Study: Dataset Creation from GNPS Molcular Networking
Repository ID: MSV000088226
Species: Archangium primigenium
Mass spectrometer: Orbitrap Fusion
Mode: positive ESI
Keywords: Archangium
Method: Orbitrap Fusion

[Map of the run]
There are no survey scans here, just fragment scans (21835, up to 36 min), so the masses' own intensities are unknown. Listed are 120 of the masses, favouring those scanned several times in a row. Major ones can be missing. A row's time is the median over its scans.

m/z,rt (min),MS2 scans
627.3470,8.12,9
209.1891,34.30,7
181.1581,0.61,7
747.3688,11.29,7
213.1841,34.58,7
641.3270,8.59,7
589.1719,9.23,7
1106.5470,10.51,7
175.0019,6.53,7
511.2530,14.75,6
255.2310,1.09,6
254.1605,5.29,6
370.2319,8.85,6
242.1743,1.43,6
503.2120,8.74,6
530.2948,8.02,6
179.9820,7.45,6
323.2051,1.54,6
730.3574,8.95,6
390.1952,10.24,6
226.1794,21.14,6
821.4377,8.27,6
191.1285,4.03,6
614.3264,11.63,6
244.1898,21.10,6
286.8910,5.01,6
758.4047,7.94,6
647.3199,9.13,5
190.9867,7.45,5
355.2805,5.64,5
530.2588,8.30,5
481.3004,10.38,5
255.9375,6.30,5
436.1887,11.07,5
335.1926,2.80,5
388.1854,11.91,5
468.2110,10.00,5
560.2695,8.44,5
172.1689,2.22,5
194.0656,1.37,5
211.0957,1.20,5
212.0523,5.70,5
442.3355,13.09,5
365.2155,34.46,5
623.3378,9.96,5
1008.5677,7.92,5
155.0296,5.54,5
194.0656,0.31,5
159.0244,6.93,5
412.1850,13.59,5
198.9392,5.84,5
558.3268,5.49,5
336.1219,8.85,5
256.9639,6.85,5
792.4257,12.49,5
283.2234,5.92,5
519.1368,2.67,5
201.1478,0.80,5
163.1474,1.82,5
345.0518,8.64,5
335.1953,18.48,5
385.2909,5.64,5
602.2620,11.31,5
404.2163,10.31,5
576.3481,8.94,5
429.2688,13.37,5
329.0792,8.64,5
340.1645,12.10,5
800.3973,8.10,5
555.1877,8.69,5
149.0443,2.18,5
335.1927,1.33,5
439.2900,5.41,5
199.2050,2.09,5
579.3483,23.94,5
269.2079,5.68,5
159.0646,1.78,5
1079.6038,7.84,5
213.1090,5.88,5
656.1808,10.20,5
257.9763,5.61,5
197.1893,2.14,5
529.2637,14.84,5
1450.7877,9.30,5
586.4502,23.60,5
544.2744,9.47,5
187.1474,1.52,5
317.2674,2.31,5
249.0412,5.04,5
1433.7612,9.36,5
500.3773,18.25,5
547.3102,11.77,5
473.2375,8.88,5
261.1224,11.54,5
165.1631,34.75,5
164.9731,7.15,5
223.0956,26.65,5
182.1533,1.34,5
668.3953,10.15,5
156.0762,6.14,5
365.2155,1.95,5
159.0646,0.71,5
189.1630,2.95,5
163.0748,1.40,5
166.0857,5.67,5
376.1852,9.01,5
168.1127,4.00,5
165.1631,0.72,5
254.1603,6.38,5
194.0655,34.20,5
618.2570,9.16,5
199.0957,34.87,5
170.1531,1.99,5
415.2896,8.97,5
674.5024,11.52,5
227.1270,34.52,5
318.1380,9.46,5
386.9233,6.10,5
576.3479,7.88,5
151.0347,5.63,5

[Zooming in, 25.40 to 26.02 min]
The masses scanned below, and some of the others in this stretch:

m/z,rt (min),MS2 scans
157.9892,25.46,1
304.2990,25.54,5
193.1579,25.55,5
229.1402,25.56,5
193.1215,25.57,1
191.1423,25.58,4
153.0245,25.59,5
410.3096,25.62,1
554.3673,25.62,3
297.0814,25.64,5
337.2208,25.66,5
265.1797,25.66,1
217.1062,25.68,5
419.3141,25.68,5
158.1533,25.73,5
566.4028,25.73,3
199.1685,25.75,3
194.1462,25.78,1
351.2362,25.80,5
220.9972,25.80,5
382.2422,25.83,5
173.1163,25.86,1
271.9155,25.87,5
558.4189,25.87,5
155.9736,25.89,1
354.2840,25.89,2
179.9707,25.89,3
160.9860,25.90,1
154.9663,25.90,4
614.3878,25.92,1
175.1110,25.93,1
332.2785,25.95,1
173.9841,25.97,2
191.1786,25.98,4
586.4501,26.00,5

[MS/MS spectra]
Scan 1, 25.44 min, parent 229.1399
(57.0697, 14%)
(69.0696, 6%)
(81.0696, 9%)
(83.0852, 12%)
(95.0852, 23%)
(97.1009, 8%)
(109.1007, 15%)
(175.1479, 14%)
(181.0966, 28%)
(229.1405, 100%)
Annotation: Likely formula C10H22O4 ([M+Na]+, ion C10H22NaO4+). Confidence 0.84. Class: Organooxygen compounds. Another ion of the same compound would help confirm this.

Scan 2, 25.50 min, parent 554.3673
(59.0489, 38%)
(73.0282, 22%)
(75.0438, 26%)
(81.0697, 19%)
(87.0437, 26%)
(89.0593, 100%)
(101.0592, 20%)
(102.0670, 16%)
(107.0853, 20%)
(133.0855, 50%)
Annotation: Ion formula probably C30H52NO8+. Confidence 0.53.

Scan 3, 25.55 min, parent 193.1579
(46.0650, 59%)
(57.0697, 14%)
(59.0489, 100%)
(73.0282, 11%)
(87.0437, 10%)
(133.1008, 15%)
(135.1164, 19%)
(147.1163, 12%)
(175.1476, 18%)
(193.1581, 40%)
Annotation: Ion formula C13H21O+; adduct and structure open. Confidence 1.00.

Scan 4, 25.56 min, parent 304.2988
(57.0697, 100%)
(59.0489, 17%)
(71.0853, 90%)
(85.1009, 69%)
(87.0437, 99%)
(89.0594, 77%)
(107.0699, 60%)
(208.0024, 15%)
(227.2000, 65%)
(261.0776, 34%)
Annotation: Ion formula probably C21H38N+. This spectrum alone may not be enough to confirm it. Some main peaks are unassigned, so the spectrum may be mixed.

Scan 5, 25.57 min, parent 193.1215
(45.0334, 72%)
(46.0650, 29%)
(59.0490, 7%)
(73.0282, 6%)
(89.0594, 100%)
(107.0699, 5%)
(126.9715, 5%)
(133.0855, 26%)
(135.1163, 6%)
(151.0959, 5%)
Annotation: Likely formula C12H16O2 ([M+H]+, ion C12H17O2+). Confidence 0.85.

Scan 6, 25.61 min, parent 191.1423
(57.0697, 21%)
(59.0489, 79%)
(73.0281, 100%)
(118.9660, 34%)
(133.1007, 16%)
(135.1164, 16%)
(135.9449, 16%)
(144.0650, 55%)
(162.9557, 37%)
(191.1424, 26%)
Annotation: Ion formula probably C13H19O+. Some main peaks are unassigned, so the spectrum may be mixed.

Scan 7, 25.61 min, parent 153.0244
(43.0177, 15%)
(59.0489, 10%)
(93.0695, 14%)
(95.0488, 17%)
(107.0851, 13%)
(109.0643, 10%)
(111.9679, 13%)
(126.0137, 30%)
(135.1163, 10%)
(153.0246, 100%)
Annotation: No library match. No confident formula. Neutral losses: HCN to 126.0137.

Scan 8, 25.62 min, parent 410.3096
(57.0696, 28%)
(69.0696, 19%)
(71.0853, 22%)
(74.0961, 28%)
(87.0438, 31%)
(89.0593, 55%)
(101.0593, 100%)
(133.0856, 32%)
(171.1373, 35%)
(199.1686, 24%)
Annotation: Ion formula probably C20H44NO7+. Confidence 0.88.

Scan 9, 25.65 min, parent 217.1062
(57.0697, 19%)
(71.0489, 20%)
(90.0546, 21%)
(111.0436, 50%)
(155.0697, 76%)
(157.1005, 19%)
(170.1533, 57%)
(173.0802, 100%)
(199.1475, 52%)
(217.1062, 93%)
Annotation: [M+H]+ of C10H16O5; a weak lead is Lactone G (AA-DEG), O=C1CCCCC(=O)OCCOCCO1 or something close to it. Confidence 0.53.
Structure candidates for C10H16O5 [M+H]+, most likely first: Lactone G (AA-DEG), O=C1CCCCC(=O)OCCOCCO1 0.25 | none of these 0.75

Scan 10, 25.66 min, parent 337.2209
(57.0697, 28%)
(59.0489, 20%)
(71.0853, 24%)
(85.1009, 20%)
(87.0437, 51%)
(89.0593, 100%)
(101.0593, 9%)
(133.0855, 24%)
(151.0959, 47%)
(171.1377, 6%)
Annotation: Likely formula C16H32O7 ([M+H]+, ion C16H33O7+). Confidence 0.88.

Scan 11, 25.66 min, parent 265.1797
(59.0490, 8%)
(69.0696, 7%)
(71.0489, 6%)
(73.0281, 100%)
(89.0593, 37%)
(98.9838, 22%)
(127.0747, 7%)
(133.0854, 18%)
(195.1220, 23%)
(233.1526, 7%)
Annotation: Likely formula C16H24O3 ([M+H]+, ion C16H25O3+). Confidence 0.86.

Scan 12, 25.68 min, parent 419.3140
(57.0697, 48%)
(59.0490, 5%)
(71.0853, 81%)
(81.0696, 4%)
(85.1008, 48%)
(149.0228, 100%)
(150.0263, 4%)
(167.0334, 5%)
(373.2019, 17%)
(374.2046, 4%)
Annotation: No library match. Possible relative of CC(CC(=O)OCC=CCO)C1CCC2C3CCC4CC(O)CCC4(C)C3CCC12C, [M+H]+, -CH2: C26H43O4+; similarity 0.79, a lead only. Ranked ion formulas (unconfirmed): C26H43O4+, score 0.84. By mass alone: 85.1008 C6H13+, 71.0853 C5H11+, 57.0697 C4H9+.

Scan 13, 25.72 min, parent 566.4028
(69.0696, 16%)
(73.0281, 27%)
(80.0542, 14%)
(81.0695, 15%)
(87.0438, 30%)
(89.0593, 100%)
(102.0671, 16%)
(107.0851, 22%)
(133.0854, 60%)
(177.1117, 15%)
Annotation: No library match. Ranked ion formulas (unconfirmed): C32H56NO7+, score 0.70. By mass alone: 133.0854 C6H13O3+, 107.0851 C8H11+, 89.0593 C4H9O2+, 87.0438 C4H7O2+, 73.0281 C3H5O2+. Often a marker: 133.0854 (polyethylene glycol unit), 89.0593 (polyethylene glycol unit); isomers are possible.

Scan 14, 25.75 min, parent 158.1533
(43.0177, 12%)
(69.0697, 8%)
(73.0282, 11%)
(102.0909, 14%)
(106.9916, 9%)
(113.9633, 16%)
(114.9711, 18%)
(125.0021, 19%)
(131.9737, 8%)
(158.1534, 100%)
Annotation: Likely formula C9H19NO ([M+H]+, ion C9H20NO+).

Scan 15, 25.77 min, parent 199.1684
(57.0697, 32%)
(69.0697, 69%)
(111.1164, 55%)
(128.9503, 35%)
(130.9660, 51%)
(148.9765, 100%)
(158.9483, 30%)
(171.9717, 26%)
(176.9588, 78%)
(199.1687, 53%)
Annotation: Likely formula C12H22O2 ([M+H]+, ion C12H23O2+).

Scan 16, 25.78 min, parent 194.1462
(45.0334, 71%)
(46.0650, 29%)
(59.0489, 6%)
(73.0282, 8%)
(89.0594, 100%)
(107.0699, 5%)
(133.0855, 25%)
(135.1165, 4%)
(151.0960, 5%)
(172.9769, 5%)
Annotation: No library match. No confident formula.

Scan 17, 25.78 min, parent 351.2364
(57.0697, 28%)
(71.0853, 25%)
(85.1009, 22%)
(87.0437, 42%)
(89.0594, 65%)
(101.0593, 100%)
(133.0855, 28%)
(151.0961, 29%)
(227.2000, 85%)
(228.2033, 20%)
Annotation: Likely formula C17H34O7 ([M+H]+, ion C17H35O7+). Confidence 0.88.

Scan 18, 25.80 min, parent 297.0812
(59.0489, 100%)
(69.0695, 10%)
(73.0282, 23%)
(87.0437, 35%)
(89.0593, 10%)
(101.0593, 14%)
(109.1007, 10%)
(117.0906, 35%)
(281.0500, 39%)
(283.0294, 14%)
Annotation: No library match. No confident formula. By mass alone: 101.0593 C5H9O2+, 89.0593 C4H9O2+, 87.0437 C4H7O2+, 73.0282 C3H5O2+, 59.0489 C3H7O+.

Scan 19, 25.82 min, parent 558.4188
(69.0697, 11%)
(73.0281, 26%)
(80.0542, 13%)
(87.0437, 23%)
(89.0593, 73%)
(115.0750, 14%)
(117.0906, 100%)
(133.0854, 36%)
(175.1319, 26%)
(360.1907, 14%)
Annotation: Likely formula C27H56O10 ([M+NH4]+, ion C27H60NO10+). Confidence 0.94.

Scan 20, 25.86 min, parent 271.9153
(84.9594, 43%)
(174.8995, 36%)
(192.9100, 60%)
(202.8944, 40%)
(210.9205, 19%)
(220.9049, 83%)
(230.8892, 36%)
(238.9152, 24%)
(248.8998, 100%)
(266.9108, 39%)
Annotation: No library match. No confident formula.

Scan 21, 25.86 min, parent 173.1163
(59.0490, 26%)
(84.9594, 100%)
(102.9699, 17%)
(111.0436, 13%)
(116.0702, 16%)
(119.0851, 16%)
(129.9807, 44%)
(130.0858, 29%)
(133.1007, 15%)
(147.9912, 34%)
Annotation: Ion formula probably C9H17O3+. Some main peaks are unassigned, so the spectrum may be mixed.

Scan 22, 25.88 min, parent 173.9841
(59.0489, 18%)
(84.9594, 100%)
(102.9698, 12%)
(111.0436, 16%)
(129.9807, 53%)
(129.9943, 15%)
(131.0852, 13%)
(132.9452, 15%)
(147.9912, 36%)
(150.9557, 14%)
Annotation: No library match. No confident formula. Neutral losses: CO2 to 129.9943.

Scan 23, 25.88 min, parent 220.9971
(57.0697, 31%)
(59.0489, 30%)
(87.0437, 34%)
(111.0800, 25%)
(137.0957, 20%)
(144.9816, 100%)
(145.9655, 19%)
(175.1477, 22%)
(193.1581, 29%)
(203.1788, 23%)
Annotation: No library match. No confident formula. Neutral losses: C2H5NO2 to 145.9655.

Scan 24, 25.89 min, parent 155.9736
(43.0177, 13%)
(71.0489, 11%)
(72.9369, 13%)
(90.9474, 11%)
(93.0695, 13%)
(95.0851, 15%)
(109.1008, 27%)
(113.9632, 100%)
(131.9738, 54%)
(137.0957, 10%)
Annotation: Reads as iron adduct ion (FeC4H6NO2+). Confidence 0.97.

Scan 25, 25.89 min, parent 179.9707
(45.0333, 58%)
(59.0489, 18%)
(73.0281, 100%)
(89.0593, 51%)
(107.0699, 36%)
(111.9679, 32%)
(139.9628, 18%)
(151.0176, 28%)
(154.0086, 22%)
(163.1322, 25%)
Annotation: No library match. No confident formula.

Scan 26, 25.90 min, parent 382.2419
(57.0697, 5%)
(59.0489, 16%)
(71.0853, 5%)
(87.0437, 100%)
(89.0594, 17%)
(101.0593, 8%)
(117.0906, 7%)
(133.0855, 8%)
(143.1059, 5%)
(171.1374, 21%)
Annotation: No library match. Ranked ion formulas (unconfirmed): C17H36NO8+, score 0.68. The first would be C17H32O8 as [M+NH4]+. By mass alone: 171.1374 C10H19O2+, 133.0855 C6H13O3+, 89.0594 C4H9O2+, 87.0437 C4H7O2+, 59.0489 C3H7O+. Often a marker: 89.0594 (polyethylene glycol unit); isomers are possible.

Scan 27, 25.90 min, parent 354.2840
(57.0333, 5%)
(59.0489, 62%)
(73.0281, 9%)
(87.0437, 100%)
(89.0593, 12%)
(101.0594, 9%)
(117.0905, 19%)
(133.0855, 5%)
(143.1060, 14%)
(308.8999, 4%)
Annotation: Likely formula C17H36O6 ([M+NH4]+, ion C17H40NO6+). Confidence 0.82. Class: Organooxygen compounds.
Structure candidates for C17H36O6 [M+NH4]+, most likely first: CCOCC(C)OCC(C)OCC(C)OCC(C)OCC(C)O 0.10 | CCOC(C)COC(C)COC(C)COC(C)COC(C)CO 0.04 | none of these 0.86

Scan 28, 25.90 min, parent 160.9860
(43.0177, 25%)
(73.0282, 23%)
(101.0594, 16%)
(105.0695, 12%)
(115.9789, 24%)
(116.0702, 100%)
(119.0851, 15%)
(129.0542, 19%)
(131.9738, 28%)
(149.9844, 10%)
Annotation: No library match. No confident formula.

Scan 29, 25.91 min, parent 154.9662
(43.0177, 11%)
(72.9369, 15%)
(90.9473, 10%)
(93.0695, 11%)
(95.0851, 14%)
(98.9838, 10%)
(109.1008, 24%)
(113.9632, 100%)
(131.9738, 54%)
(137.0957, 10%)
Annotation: Reads as iron adduct ion (FeC4H5NO2+). Confidence 0.97.

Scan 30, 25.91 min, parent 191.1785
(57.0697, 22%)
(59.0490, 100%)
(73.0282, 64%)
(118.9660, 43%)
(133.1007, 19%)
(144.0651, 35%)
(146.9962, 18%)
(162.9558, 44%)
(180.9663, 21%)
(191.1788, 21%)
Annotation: Ion formula probably C14H23+. This spectrum alone may not be enough to confirm it. Some main peaks are unassigned, so the spectrum may be mixed.

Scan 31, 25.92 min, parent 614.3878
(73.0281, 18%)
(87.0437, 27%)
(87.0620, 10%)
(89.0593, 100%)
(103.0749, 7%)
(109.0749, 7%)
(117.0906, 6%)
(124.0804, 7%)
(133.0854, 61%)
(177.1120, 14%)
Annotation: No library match. Ranked ion formulas (unconfirmed): C32H56NO10+, score 0.62. The first would be C32H52O10 as [M+NH4]+. By mass alone: 133.0854 C6H13O3+, 103.0749 C5H11O2+, 89.0593 C4H9O2+, 87.0437 C4H7O2+, 73.0281 C3H5O2+. Often a marker: 133.0854 (polyethylene glycol unit), 89.0593 (polyethylene glycol unit); isomers are possible.

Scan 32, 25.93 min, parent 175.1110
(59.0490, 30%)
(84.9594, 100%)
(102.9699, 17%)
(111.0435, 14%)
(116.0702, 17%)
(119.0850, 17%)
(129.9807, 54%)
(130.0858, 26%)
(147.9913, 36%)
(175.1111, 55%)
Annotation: Ion formula probably C12H15O+. Another ion of the same compound would help confirm this. Some main peaks are unassigned, so the spectrum may be mixed.

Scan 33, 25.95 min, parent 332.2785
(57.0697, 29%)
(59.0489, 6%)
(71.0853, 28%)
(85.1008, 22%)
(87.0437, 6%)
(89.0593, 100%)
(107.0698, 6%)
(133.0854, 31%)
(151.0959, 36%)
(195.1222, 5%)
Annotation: Ion formula C18H38NO4+; adduct and structure open. Another ion of the same compound would help confirm this. Confidence 0.94.

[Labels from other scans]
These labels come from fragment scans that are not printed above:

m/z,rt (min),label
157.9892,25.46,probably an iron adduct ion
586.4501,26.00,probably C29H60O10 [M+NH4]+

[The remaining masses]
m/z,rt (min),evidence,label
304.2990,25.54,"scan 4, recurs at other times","tentatively C21H38N+ (the spectrum may be mixed) (perhaps background, or a peak's tail)"
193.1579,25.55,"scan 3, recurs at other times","C13H21O+ (perhaps background, or a peak's tail)"
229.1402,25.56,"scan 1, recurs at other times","probably C10H22O4 [M+Na]+ (perhaps background, or a peak's tail)"
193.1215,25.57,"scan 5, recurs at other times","probably C12H16O2 [M+H]+ (perhaps background, or a peak's tail)"
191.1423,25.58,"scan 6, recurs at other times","tentatively C13H19O+ (the spectrum may be mixed) (perhaps background, or a peak's tail)"
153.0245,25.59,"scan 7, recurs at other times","unknown (perhaps background, or a peak's tail)"
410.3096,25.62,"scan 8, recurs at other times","tentatively C20H44NO7+ (perhaps background, or a peak's tail)"
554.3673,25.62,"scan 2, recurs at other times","tentatively C30H52NO8+ (perhaps background, or a peak's tail)"
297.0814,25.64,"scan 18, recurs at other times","unknown (perhaps background, or a peak's tail)"
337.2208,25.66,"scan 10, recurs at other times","probably C16H32O7 [M+H]+ (perhaps background, or a peak's tail)"
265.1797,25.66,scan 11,probably C16H24O3 [M+H]+
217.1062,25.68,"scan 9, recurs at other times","tentatively Lactone G (AA-DEG) or an isomer, C10H16O5 [M+H]+, usually a lab contaminant (perhaps background, or a peak's tail)"
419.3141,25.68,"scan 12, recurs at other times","unknown (perhaps background, or a peak's tail)"
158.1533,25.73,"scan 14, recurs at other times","probably C9H19NO [M+H]+ (perhaps background, or a peak's tail)"
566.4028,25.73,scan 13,unknown
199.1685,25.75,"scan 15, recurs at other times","probably C12H22O2 [M+H]+ (perhaps background, or a peak's tail)"
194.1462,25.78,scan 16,unknown
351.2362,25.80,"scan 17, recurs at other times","probably C17H34O7 [M+H]+ (perhaps background, or a peak's tail)"
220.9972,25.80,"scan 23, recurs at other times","unknown (perhaps background, or a peak's tail)"
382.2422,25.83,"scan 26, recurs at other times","unknown (perhaps background, or a peak's tail)"
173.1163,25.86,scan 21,tentatively C9H17O3+ (the spectrum may be mixed)
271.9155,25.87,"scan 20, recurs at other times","unknown (perhaps background, or a peak's tail)"
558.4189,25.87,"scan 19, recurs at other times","probably C27H56O10 [M+NH4]+ (perhaps background, or a peak's tail)"
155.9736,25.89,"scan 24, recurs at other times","probably an iron adduct ion (perhaps background, or a peak's tail)"
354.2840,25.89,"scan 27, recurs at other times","probably C17H36O6 [M+NH4]+ (perhaps background, or a peak's tail)"
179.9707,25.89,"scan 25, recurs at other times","unknown (perhaps background, or a peak's tail)"
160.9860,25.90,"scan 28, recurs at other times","unknown (perhaps background, or a peak's tail)"
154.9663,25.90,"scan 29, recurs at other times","probably an iron adduct ion (perhaps background, or a peak's tail)"
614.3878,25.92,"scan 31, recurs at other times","unknown (perhaps background, or a peak's tail)"
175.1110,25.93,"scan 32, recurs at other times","tentatively C12H15O+ (the spectrum may be mixed) (perhaps background, or a peak's tail)"
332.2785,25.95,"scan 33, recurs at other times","probably C18H38NO4+ (perhaps background, or a peak's tail)"
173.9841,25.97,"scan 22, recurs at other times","unknown (perhaps background, or a peak's tail)"
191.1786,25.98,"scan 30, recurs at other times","tentatively C14H23+ (the spectrum may be mixed) (perhaps background, or a peak's tail)"